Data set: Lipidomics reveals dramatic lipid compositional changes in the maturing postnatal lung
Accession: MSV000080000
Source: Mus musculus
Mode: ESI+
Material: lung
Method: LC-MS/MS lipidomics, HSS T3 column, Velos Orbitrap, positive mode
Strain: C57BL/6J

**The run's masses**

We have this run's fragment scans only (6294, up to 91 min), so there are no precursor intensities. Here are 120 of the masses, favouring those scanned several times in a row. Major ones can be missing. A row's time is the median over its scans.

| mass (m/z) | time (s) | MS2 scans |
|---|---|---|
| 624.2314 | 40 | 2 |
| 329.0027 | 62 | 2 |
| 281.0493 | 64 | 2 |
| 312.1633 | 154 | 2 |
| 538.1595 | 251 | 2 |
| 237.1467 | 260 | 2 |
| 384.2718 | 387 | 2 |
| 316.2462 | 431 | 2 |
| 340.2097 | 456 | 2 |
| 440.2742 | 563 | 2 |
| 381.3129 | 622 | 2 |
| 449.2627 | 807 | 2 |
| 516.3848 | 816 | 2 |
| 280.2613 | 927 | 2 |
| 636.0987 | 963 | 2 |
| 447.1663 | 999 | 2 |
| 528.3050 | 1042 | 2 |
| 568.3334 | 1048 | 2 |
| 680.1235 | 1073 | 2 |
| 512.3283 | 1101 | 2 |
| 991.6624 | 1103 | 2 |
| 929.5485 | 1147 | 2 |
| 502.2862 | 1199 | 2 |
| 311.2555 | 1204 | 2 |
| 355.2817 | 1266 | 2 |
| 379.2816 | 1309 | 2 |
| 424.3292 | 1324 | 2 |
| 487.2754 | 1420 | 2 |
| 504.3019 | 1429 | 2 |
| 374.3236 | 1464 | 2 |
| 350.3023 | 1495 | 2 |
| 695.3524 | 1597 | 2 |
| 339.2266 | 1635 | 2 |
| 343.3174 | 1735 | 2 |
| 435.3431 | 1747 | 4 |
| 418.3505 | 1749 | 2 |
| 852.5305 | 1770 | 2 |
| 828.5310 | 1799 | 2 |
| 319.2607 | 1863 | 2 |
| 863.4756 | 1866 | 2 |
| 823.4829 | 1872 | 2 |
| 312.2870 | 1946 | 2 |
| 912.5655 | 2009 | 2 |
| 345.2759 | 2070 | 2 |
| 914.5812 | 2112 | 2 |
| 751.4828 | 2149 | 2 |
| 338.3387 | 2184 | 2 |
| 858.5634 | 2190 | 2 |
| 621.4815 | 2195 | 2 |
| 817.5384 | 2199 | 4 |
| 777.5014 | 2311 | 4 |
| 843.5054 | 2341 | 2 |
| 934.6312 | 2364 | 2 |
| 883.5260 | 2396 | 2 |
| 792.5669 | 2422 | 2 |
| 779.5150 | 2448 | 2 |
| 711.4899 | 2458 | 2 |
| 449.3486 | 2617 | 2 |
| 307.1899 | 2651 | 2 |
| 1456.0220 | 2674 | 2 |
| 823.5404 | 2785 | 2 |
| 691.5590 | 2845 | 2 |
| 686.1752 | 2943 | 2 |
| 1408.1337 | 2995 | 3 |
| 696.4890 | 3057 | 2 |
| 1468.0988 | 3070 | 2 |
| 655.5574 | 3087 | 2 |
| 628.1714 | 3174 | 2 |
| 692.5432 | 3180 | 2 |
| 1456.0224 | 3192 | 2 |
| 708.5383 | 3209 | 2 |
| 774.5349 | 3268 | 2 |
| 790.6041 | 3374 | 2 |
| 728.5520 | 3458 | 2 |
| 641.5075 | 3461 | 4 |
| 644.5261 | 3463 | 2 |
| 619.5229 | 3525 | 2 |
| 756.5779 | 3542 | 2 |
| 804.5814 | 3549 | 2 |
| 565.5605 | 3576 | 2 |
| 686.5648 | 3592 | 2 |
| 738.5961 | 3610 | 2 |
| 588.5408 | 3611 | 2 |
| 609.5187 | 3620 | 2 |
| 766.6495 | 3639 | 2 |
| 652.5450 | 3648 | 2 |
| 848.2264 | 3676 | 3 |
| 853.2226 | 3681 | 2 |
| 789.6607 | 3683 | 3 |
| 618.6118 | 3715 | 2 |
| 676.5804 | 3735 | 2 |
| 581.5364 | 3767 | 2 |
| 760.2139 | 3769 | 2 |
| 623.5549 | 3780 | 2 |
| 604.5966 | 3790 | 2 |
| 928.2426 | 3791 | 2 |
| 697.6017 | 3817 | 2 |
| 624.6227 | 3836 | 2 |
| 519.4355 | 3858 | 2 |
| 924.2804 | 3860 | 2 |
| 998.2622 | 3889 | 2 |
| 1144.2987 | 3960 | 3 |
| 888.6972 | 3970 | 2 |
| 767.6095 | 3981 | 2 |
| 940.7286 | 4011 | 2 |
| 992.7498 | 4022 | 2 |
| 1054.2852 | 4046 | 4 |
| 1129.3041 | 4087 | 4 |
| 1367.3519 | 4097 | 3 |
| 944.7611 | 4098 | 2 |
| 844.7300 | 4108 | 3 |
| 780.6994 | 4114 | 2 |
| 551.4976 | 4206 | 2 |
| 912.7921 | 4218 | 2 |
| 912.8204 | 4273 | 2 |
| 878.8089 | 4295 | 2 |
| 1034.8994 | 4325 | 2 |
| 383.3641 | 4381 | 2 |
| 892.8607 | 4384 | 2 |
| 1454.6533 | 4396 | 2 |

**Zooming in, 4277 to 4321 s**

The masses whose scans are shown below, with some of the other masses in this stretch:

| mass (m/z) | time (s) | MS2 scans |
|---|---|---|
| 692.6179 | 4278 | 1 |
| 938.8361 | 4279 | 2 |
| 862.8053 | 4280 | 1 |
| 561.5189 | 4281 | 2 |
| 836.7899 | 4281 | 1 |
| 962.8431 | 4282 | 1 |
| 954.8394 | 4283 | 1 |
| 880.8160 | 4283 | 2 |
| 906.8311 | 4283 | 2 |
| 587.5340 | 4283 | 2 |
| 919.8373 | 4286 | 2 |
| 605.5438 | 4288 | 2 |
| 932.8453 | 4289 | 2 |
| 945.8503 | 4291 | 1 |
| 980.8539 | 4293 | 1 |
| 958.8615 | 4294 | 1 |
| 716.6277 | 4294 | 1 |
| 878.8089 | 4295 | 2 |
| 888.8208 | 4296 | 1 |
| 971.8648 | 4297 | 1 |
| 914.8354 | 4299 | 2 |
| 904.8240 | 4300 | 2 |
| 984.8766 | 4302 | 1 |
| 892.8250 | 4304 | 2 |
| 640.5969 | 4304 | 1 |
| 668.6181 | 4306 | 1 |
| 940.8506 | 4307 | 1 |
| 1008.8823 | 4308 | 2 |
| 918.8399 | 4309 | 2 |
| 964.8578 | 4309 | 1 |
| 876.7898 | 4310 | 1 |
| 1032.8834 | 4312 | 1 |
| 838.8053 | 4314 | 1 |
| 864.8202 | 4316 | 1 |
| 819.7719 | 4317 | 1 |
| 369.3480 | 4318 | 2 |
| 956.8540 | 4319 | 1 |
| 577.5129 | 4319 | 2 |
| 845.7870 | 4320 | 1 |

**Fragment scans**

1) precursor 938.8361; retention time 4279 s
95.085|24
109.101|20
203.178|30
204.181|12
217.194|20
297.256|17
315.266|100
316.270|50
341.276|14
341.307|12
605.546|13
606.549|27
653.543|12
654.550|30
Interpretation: Fragments with one fitting formula: 109.101 C8H13+, 95.085 C7H11+. No confident formula. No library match.

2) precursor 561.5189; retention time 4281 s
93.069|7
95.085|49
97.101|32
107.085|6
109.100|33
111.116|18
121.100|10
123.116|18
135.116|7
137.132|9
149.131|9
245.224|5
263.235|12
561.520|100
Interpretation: Ranked ion formulas (unconfirmed): C37H69O3+ 0.85. Under C37H69O3+: fragment formulas: 263.235 C18H31O+, 245.224 C18H29+, 149.131 C11H17+, 137.132 C10H17+, 135.116 C10H15+, 123.116 C9H15+, 121.100 C9H13+, 111.116 C8H15+, 109.100 C8H13+, 107.085 C8H11+, 97.101 C7H13+, 95.085 C7H11+, 93.069 C7H9+. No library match.

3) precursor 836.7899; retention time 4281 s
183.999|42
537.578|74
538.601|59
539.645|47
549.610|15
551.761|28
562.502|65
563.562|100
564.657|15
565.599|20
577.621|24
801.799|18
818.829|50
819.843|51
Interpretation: Ion formula probably C53H104NO5+. The selected precursor is its M+2 isotope peak.

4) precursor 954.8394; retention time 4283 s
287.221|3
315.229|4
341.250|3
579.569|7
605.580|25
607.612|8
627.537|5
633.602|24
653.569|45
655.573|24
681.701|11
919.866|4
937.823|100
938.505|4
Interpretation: Ion formula probably C61H112NO6+.

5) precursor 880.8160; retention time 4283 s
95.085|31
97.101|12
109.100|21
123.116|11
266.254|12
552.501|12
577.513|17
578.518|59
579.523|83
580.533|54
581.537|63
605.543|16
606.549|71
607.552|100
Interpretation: Ion formula probably C55H108NO6+. The selected precursor is its M+2 isotope peak.

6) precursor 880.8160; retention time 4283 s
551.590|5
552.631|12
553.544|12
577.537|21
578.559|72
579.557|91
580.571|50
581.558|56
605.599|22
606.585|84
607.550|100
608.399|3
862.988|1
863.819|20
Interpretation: Ion formula probably C55H108NO6+. The selected precursor is its M+2 isotope peak. Confidence 0.65.

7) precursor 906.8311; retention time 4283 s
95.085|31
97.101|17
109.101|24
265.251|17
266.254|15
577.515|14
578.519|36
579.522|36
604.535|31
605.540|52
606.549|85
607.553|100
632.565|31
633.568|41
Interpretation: Ion formula probably C57H110NO6+. The selected precursor is its M+2 isotope peak.

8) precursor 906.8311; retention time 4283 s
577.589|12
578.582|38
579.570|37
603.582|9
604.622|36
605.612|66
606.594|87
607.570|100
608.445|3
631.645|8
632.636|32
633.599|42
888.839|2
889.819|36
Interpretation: Ion formula probably C57H110NO6+. The selected precursor is its M+2 isotope peak.

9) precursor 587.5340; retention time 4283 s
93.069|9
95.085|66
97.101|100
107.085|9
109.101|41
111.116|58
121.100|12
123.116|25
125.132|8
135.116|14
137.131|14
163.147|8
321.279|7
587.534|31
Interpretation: Ion formula probably C39H71O3+.
Peak assignments: 93.069 C7H9+; 95.085 C7H11+; 97.101 C7H13+; 107.085 C8H11+; 109.101 C8H13+; 111.116 C8H15+; 121.100 C9H13+; 123.116 C9H15+; 125.132 C9H17+; 135.116 C10H15+; 137.131 C10H17+; 163.147 C12H19+; 587.534 precursor

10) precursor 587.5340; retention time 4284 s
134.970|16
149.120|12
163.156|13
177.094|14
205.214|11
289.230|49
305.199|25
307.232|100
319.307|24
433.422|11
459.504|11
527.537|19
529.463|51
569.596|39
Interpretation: Ion formula probably C39H71O3+. This ion alone may not settle the call. Much of the strong signal is not assigned to this ion.

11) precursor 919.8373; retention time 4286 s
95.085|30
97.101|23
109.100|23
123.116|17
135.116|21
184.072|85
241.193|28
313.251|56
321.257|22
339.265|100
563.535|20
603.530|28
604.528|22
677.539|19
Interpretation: Fragments with one fitting formula: 135.116 C10H15+, 123.116 C9H15+, 109.100 C8H13+, 97.101 C7H13+, 95.085 C7H11+. No confident formula. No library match.

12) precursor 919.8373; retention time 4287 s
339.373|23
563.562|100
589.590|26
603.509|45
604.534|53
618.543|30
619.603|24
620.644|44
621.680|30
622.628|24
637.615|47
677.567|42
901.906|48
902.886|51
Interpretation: Ion formula probably C57H111N2O6+. This ion alone may not settle the call.

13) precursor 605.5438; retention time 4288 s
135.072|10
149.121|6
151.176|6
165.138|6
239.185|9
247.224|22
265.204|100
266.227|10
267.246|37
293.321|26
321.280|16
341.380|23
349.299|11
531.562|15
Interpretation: Ion formula C39H73O4+; adduct and structure open. A better scan would help confirm this.

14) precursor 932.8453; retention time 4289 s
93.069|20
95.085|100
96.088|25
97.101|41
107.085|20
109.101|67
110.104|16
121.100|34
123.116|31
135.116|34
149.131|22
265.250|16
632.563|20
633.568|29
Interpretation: Fragments with one fitting formula: 149.131 C11H17+, 135.116 C10H15+, 123.116 C9H15+, 121.100 C9H13+, 109.101 C8H13+, 107.085 C8H11+, 97.101 C7H13+, 95.085 C7H11+, 93.069 C7H9+. No confident formula. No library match.

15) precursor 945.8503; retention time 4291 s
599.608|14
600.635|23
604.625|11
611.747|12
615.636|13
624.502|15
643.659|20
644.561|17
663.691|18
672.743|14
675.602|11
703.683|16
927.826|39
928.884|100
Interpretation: Ion formula probably C59H113N2O6+. This ion alone may not settle the call.

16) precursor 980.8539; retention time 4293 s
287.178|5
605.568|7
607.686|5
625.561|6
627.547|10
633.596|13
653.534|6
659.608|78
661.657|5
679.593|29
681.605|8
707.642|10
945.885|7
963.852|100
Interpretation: Ion formula probably C63H114NO6+. Confidence 0.80.
Peak assignments: 287.178 C22H23+; 633.596 C45H77O+; 659.608 C47H79O+; 963.852 C63H113NO5+•

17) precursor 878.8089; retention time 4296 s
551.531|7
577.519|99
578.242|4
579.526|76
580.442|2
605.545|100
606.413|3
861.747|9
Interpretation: Ion formula probably C55H108NO6+. A better scan would help confirm this.

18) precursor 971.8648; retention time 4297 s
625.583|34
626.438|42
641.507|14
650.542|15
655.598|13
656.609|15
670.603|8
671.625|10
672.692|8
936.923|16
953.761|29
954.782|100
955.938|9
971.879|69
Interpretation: Ion formula probably C61H115N2O6+. This ion alone may not settle the call. Much of the strong signal is not assigned to this ion.

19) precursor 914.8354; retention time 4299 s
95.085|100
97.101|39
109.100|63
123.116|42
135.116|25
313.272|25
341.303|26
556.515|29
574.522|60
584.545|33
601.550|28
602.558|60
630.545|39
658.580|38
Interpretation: Fragments with one fitting formula: 135.116 C10H15+, 123.116 C9H15+, 109.100 C8H13+, 97.101 C7H13+, 95.085 C7H11+. No confident formula. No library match.

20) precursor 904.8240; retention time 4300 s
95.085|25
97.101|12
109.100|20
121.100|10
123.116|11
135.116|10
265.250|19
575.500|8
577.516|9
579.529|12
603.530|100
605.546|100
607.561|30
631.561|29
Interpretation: Lipid: TG 54:2 (C57H106O6, [M+NH4]+). Sum composition; the individual chains are not resolved.
Peak assignments: 95.085 C7H11+; 97.101 C7H13+; 109.100 C8H13+; 121.100 C9H13+; 123.116 C9H15+; 135.116 C10H15+; 265.250 C18H33O+; 575.500 C37H67O4+; 577.516 C37H69O4+; 579.529 C37H71O4+; 603.530 C39H71O4+; 605.546 C39H73O4+; 607.561 C39H75O4+; 631.561 C41H75O4+

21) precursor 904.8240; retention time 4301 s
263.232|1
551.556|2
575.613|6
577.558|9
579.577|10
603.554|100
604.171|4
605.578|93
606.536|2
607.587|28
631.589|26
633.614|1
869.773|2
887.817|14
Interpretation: Ion formula probably C57H110NO6+.

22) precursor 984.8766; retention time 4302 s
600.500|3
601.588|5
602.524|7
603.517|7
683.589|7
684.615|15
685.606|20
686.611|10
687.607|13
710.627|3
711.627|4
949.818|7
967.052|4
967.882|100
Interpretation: Ion formula probably C63H116NO6+. The selected precursor is its M+2 isotope peak.

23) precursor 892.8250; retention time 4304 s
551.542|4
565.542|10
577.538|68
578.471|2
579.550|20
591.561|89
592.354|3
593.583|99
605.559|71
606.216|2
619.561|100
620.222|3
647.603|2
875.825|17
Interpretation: Ion formula probably C56H110NO6+. Confidence 0.64.
Peak assignments: 593.583 C39H77O3+; 619.561 C40H75O4+

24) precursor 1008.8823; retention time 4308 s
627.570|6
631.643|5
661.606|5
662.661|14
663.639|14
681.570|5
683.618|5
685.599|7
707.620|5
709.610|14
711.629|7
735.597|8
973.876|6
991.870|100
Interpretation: Ion formula C65H118NO6+; adduct and structure open. A better scan would help confirm this.

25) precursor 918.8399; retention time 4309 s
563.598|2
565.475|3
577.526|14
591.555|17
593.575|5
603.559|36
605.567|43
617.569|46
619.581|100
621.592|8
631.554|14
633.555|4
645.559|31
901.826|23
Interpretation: Ion formula C58H112NO6+; adduct and structure open. A better scan would help confirm this.

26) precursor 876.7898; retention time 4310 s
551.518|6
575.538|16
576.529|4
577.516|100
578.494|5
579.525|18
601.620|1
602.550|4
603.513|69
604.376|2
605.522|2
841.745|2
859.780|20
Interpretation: Ion formula probably C55H106NO6+.
Peak assignments: 575.538 C38H71O3+; 577.516 C37H69O4+

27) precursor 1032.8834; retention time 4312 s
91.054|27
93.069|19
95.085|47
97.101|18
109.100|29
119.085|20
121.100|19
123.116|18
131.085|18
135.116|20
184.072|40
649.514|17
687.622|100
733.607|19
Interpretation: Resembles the [M+NH4]+ spectrum of TG 60:8 (m/z 976.8328); the precursor differs by +C4H8. Likely C67H114O6, observed as [M+NH4]+. Most simply C4H8 more (longer chain), position undetermined.
Peak assignments: 91.054 C7H7+; 93.069 C7H9+; 95.085 C7H11+; 97.101 C7H13+; 109.100 C8H13+; 119.085 C9H11+; 121.100 C9H13+; 123.116 C9H15+; 131.085 C10H11+; 135.116 C10H15+; 649.514 C43H69O4+

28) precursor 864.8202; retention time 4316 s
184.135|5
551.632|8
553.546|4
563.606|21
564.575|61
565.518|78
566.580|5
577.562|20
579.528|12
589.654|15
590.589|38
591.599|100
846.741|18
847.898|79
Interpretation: Ion formula probably C55H108NO5+. The selected precursor is its M+2 isotope peak.

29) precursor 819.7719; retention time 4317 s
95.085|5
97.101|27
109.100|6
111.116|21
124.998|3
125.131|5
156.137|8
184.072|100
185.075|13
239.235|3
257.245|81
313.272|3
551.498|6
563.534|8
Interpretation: Fragments with one fitting formula: 156.137 C9H18NO+, 125.131 C9H17+, 111.116 C8H15+, 109.100 C8H13+, 97.101 C7H13+. No confident formula. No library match.

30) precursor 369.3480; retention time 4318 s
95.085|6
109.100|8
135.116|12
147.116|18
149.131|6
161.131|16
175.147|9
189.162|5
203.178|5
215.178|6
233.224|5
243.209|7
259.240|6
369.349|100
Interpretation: Ion formula C27H45+; adduct and structure open. Confidence 1.00. Class: Steroids and steroid derivatives.
Peak assignments: 95.085 C7H11+; 109.100 C8H13+; 135.116 C10H15+; 147.116 C11H15+; 149.131 C11H17+; 161.131 C12H17+; 175.147 C13H19+; 189.162 C14H21+; 203.178 C15H23+; 215.178 C16H23+; 233.224 C17H29+; 243.209 C18H27+; 259.240 C19H31+; 369.349 precursor

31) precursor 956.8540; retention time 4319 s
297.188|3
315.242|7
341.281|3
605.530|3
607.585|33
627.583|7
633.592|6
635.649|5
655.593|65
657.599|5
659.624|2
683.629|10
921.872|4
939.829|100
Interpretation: Ion formula C61H114NO6+; adduct and structure open. A better scan would help confirm this. Confidence 0.98.
Peak assignments: 683.629 C46H83O3+; 939.829 C61H111O6+ (loss of NH3)

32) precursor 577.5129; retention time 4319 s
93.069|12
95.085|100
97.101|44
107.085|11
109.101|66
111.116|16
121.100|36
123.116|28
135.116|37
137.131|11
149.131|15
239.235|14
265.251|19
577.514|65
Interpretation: C37H69O4+; most likely C37H70O5 as [M+H-H2O]+. No structure assigned. Confidence 0.95. Class: Glycerolipids.
Peak assignments: 93.069 C7H9+; 95.085 C7H11+; 97.101 C7H13+; 107.085 C8H11+; 109.101 C8H13+; 111.116 C8H15+; 121.100 C9H13+; 123.116 C9H15+; 135.116 C10H15+; 137.131 C10H17+; 149.131 C11H17+; 239.235 C16H31O+; 265.251 C18H33O+; 577.514 precursor

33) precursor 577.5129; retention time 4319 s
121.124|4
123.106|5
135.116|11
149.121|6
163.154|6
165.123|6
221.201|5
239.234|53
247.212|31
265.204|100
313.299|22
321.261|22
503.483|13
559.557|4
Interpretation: Ion formula C37H69O4+; adduct and structure open. A better scan would help confirm this. Much of the strong signal is not assigned to this ion.

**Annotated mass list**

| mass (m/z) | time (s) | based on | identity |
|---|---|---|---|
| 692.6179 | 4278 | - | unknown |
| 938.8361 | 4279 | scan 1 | unknown |
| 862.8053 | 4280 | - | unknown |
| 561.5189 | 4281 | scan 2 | unknown |
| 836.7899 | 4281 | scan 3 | perhaps an isotope peak of C53H104NO5+ |
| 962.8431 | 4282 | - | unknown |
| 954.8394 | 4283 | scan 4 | tentatively C61H112NO6+ |
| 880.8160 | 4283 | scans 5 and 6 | perhaps an isotope peak of C55H108NO6+ |
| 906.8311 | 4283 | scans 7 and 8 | perhaps an isotope peak of C57H110NO6+ |
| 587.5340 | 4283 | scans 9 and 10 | tentatively C39H71O3+ |
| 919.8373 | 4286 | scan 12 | tentatively C57H111N2O6+ |
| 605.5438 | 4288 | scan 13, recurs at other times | probably C39H73O4+ (perhaps background, or a peak's tail) |
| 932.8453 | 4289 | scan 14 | unknown |
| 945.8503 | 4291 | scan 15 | tentatively C59H113N2O6+ |
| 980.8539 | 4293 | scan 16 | tentatively C63H114NO6+ |
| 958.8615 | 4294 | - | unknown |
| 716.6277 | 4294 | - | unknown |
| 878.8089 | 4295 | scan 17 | tentatively C55H108NO6+ |
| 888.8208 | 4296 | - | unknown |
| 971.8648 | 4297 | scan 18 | tentatively C61H115N2O6+ (the spectrum may be mixed) |
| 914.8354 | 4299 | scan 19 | unknown |
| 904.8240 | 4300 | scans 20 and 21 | TG 54:2, C57H106O6 [M+NH4]+ |
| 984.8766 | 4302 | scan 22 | perhaps an isotope peak of C63H116NO6+ |
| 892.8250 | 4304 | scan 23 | tentatively C56H110NO6+ |
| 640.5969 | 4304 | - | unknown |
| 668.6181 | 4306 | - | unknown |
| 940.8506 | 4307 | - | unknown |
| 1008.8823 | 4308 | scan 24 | probably C65H118NO6+ |
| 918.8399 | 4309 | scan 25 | probably C58H112NO6+ |
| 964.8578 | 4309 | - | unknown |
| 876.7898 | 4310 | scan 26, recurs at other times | tentatively C55H106NO6+ (perhaps background, or a peak's tail) |
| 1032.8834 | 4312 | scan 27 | probably C67H114O6 [M+NH4]+ |
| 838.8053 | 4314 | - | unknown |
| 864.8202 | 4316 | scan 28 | perhaps an isotope peak of C55H108NO5+ |
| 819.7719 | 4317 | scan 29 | unknown |
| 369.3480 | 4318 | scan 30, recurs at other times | C27H45+ (perhaps background, or a peak's tail) |
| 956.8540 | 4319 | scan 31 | probably C61H114NO6+ |
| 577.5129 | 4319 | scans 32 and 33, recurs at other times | probably C37H70O5 [M+H-H2O]+ (perhaps background, or a peak's tail) |
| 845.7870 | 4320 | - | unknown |